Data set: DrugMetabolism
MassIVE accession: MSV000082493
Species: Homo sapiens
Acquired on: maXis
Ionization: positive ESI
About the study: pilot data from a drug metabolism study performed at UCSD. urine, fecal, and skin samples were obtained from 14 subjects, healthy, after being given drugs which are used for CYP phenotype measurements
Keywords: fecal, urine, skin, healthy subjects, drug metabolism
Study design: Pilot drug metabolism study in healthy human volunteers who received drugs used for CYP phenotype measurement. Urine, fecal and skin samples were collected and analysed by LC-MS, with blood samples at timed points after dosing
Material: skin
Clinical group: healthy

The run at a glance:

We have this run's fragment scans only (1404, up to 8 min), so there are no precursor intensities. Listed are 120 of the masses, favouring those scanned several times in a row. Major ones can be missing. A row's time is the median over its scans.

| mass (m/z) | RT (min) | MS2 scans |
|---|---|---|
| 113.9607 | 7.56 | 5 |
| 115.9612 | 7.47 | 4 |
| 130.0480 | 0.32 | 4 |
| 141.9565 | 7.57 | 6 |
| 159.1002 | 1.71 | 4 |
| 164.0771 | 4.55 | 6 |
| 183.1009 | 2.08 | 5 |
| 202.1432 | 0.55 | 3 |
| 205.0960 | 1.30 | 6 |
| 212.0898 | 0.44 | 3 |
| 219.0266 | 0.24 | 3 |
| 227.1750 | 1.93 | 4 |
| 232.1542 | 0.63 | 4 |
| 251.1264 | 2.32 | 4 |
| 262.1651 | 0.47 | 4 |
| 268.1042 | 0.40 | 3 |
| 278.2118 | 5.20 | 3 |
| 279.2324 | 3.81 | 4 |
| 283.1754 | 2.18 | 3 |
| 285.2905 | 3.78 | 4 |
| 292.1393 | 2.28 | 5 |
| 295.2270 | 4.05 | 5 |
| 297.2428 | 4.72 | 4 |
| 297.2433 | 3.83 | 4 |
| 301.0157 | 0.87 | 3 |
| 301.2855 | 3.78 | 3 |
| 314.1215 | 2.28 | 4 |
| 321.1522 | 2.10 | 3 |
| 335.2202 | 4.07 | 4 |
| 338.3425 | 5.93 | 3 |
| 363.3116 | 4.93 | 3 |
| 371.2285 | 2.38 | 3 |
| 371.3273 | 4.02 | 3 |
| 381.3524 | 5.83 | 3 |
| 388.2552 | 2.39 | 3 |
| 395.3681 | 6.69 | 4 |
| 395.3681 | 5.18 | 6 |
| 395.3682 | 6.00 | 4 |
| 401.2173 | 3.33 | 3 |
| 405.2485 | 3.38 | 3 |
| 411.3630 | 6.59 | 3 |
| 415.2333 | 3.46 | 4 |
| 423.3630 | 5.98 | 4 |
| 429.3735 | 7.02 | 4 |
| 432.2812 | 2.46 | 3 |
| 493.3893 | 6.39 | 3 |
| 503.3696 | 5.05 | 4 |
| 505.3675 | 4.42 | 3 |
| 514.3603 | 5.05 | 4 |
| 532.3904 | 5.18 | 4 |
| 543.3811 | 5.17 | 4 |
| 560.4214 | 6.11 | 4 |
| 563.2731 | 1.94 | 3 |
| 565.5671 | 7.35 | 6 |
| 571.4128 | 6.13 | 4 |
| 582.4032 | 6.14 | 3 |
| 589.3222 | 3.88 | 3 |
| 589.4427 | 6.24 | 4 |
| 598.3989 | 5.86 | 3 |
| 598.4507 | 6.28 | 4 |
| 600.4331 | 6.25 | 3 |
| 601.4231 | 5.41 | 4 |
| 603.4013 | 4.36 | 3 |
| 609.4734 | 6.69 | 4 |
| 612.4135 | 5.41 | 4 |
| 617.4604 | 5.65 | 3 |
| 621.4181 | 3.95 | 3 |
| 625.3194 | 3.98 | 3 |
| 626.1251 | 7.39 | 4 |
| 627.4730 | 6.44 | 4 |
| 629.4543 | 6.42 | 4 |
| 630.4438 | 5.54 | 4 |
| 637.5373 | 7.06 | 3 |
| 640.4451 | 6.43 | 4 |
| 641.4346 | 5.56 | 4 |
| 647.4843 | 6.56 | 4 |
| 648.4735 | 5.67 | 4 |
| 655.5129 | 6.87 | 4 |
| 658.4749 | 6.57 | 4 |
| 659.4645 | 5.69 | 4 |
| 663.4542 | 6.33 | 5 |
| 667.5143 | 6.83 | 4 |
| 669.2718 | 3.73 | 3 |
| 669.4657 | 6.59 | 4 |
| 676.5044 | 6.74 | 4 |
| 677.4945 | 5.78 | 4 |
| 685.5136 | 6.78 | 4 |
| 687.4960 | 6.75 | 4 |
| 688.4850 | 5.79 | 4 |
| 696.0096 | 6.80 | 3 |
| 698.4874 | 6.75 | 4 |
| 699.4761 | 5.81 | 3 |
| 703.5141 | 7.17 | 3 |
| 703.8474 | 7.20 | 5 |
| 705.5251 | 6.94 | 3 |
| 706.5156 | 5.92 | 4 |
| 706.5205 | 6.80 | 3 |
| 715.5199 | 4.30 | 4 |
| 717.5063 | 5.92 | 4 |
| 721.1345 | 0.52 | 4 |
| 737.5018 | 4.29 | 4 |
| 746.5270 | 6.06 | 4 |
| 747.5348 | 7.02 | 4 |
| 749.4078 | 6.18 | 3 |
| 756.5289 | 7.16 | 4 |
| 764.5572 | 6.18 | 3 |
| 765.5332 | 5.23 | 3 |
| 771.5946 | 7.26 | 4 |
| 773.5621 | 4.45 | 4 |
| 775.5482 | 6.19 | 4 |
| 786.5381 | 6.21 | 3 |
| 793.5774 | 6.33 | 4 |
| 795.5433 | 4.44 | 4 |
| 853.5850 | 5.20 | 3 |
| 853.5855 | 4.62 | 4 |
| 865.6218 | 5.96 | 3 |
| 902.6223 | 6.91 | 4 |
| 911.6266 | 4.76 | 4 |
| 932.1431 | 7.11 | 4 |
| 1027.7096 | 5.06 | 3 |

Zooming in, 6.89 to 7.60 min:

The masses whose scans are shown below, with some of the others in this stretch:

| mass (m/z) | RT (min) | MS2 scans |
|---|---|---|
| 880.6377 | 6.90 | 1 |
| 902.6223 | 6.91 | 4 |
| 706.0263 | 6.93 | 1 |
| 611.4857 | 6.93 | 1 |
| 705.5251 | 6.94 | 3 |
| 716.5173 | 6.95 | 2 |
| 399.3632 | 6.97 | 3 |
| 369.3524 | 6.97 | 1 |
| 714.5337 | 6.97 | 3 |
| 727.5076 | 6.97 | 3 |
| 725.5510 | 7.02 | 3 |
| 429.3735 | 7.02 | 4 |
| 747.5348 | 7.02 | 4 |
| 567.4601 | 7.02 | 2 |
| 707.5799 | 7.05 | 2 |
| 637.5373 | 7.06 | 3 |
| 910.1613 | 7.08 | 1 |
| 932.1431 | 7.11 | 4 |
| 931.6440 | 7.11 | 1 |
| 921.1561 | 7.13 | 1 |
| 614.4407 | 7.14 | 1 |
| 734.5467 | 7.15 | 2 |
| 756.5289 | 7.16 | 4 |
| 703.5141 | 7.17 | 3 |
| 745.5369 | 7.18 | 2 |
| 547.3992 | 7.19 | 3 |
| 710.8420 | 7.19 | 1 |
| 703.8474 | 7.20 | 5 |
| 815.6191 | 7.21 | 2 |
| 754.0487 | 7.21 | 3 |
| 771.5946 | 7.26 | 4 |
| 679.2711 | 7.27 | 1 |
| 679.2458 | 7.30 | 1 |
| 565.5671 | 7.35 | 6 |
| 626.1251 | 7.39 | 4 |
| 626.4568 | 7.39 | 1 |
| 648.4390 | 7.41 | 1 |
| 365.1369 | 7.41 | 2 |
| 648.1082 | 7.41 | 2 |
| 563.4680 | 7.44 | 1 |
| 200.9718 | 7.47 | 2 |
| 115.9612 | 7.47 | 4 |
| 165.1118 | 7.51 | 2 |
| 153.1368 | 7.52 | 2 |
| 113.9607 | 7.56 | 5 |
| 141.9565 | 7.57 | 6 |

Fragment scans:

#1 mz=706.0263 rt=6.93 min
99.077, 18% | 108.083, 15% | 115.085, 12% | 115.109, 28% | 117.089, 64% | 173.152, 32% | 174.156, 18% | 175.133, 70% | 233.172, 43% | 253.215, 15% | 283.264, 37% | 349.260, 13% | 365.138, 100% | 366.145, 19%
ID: Assigned product ions: 175.133 C9H19O3+, 173.152 C10H21O2+, 115.085 C5H11N2O+, 108.083 C4H11FNO+. Best formula C20H22BrF2N5O16 as [M+H]+; not identified further.

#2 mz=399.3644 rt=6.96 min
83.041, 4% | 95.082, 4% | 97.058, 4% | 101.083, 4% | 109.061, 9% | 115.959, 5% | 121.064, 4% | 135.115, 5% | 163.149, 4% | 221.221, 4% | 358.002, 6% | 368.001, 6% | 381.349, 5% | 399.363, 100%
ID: Ion formula probably C28H47O+. This scan alone may not settle the call.

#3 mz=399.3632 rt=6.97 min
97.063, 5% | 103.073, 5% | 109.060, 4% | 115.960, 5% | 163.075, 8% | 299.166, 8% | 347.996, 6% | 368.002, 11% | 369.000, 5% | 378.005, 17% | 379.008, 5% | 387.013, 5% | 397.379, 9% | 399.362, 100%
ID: Ion formula probably C28H47O+. This scan alone may not settle the call.

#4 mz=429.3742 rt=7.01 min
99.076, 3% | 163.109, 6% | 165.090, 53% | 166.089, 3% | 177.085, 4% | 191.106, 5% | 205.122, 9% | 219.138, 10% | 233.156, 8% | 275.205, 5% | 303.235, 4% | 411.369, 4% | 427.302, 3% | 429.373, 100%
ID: Assigned ions: 219.138 C14H19O2+, 205.122 C13H17O2+, 191.106 C12H15O2+, 165.090 C10H13O2+. Ion formula probably C29H49O2+.

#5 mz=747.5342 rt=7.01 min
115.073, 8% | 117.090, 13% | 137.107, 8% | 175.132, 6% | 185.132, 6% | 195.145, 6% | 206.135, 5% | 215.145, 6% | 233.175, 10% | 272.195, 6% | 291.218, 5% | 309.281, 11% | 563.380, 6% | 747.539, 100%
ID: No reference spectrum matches. No formula scored well. Small ions: 137.107 C8H13N2+.

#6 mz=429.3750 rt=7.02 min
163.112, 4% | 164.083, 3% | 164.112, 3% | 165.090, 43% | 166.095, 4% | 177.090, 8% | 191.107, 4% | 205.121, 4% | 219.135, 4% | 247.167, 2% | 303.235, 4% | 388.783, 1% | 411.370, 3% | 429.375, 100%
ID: Peaks explained: 177.090 C11H13O2+, 165.090 C10H13O2+. Ion formula probably C29H49O2+.

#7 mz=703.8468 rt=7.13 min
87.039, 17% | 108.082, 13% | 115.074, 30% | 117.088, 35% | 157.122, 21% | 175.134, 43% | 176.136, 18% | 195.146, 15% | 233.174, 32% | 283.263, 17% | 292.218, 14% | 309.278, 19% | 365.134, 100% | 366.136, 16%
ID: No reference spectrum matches. No formula scored well. Small ions: 108.082 C7H10N+.

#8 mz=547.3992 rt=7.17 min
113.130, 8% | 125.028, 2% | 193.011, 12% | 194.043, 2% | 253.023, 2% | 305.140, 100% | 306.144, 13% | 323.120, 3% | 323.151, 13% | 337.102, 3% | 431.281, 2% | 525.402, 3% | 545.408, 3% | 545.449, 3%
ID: Fragment formulas: 323.151 C17H23O6+, 305.140 C17H21O5+. Ion C33H55O6+, likely [M+H]+ of C33H54O6; structure open. Likely class: Benzene and substituted derivatives.

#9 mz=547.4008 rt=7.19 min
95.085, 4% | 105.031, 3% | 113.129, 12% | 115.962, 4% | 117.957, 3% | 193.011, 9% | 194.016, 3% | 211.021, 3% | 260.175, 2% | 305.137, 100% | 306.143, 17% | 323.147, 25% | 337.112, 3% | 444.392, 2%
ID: Fragments: 323.147 C17H23O6+, 305.137 C17H21O5+, 193.011 C9H5O5+. Ion C33H55O6+, likely [M+H]+ of C33H54O6; structure open. Likely class: Benzene and substituted derivatives.

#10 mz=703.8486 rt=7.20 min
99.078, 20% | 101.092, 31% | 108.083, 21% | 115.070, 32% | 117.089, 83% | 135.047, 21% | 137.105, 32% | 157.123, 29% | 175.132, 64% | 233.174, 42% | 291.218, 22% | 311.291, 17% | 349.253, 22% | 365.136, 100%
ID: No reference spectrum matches. No formula scored well. Small ions: 157.123 C9H17O2+.

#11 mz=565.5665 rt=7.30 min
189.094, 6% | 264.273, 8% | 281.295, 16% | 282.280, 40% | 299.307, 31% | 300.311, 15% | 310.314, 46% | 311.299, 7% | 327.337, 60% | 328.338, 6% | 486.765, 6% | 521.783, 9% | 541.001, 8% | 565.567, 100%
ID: Assigned product ions: 327.337 C20H43N2O+, 299.307 C18H39N2O+, 282.280 C18H36NO+. Ion formula probably C36H73N2O2+.
Possible structures for C36H72N2O2 [M+H]+ (probability): 35% N-[2-(hexadecanoylamino)ethyl]octadecanamide, CCCCCCCCCCCCCCCCCC(=O)NCCNC(=O)CCCCCCCCCCCCCCC; 11% N-[4-(hexadecanoylamino)butyl]hexadecanamide, CCCCCCCCCCCCCCCC(=O)NCCCCNC(=O)CCCCCCCCCCCCCCC; 54% other

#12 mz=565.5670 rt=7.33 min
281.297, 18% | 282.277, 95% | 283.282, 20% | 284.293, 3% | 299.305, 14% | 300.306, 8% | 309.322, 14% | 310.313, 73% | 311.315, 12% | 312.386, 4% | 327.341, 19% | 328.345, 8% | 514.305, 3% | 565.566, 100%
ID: [M+H]+ of C36H72N2O2; probably N-[2-(hexadecanoylamino)ethyl]octadecanamide, CCCCCCCCCCCCCCCCCC(=O)NCCNC(=O)CCCCCCCCCCCCCCC or a near isomer.

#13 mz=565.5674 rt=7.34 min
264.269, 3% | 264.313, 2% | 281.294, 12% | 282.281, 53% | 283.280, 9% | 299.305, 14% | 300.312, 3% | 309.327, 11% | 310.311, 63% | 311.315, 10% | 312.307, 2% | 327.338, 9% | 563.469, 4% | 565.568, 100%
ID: Fragment formulas: 310.311 C20H40NO+, 299.305 C18H39N2O+, 282.281 C18H36NO+, 281.294 C18H37N2+. [M+H]+ of C36H72N2O2; probably N-[2-(hexadecanoylamino)ethyl]octadecanamide, CCCCCCCCCCCCCCCCCC(=O)NCCNC(=O)CCCCCCCCCCCCCCC or a near isomer.

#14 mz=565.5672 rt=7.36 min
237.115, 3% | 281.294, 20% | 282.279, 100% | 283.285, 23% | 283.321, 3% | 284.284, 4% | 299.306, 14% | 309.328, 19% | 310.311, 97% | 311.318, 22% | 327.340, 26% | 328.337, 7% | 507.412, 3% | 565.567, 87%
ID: Fragments: 310.311 C20H40NO+, 282.279 C18H36NO+. [M+H]+ of C36H72N2O2; probably N-[2-(hexadecanoylamino)ethyl]octadecanamide, CCCCCCCCCCCCCCCCCC(=O)NCCNC(=O)CCCCCCCCCCCCCCC or a near isomer.

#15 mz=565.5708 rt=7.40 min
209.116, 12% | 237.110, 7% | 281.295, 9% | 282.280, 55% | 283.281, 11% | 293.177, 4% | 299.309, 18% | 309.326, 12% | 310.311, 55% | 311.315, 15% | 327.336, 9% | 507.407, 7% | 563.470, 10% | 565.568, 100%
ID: Assigned ions: 310.311 C20H40NO+, 309.326 C20H41N2+, 282.280 C18H36NO+, 281.295 C18H37N2+. [M+H]+ of C36H72N2O2; probably N-[2-(hexadecanoylamino)ethyl]octadecanamide, CCCCCCCCCCCCCCCCCC(=O)NCCNC(=O)CCCCCCCCCCCCCCC or a near isomer.

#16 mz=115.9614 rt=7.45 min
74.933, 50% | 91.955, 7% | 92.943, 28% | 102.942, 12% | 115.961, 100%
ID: Reads as inorganic or metal-containing ion.

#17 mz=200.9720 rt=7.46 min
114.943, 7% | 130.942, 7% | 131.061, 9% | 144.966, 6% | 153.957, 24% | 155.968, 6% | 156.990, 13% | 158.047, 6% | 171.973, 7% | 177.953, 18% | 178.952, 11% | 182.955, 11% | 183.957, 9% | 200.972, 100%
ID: Reads as inorganic or metal-containing ion. This scan alone may not settle the call.

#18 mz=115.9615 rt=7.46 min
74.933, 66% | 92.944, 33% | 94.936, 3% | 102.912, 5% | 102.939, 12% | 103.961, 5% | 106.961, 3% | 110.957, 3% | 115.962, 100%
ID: Reads as inorganic or metal-containing ion. This scan alone may not settle the call.

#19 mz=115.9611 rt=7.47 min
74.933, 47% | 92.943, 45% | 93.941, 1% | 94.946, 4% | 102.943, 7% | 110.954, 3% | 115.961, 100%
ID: Reads as inorganic or metal-containing ion. This scan alone may not settle the call.

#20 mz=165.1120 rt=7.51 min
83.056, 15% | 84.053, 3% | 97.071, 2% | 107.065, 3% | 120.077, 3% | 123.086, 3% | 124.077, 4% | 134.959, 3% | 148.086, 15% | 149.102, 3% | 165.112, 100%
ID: Ion formula probably C8H13N4+. This scan alone may not settle the call.

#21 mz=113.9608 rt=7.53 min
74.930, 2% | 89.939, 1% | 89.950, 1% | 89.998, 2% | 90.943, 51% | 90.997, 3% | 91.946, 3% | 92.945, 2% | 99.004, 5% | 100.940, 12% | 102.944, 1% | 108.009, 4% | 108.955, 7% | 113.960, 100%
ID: Reads as inorganic or metal-containing ion.

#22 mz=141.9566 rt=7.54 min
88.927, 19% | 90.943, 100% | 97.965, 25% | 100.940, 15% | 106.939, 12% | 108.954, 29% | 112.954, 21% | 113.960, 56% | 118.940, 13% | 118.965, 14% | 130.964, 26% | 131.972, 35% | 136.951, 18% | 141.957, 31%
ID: Reads as inorganic or metal-containing ion.

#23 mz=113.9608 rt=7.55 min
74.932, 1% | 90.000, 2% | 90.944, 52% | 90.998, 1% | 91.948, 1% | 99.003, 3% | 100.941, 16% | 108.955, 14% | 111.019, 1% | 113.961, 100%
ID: Reads as inorganic or metal-containing ion.

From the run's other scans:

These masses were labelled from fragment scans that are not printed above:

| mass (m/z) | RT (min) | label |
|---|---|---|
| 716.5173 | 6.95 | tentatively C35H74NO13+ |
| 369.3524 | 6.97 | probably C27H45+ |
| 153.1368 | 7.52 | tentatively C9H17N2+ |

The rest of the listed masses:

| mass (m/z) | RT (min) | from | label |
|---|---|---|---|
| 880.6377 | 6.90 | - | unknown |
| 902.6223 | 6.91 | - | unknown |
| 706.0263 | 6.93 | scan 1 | probably C20H22BrF2N5O16 [M+H]+ |
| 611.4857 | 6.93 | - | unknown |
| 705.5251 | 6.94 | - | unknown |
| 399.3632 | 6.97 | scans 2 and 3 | tentatively C28H47O+ |
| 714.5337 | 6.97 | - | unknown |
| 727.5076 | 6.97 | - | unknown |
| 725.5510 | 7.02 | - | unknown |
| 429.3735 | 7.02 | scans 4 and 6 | tentatively C29H49O2+ |
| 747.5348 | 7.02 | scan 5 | unknown |
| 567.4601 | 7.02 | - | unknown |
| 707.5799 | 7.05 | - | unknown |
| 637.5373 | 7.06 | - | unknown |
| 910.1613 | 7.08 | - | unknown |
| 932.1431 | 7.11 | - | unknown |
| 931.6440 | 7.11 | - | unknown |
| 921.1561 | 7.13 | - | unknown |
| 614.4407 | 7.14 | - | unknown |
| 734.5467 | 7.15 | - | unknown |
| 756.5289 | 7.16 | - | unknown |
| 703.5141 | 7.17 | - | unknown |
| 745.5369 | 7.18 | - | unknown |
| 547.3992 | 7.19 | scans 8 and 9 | probably C33H54O6 [M+H]+ |
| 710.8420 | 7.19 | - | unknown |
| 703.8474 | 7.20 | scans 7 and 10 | unknown |
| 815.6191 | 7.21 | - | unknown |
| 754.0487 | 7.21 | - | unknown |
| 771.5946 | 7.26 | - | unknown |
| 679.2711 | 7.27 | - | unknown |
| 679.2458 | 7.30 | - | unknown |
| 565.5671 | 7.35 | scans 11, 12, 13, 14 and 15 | likely N-[2-(hexadecanoylamino)ethyl]octadecanamide or an isomer, C36H72N2O2 [M+H]+, usually a lab contaminant |
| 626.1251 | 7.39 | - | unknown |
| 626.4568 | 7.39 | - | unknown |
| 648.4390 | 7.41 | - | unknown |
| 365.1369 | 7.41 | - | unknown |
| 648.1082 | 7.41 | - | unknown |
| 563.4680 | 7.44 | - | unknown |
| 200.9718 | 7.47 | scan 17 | probably an inorganic or metal-containing ion |
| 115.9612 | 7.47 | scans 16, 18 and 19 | probably an inorganic or metal-containing ion |
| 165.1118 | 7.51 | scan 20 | tentatively C8H13N4+ |
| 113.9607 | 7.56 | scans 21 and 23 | probably an inorganic or metal-containing ion |
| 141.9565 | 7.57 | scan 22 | probably an inorganic or metal-containing ion |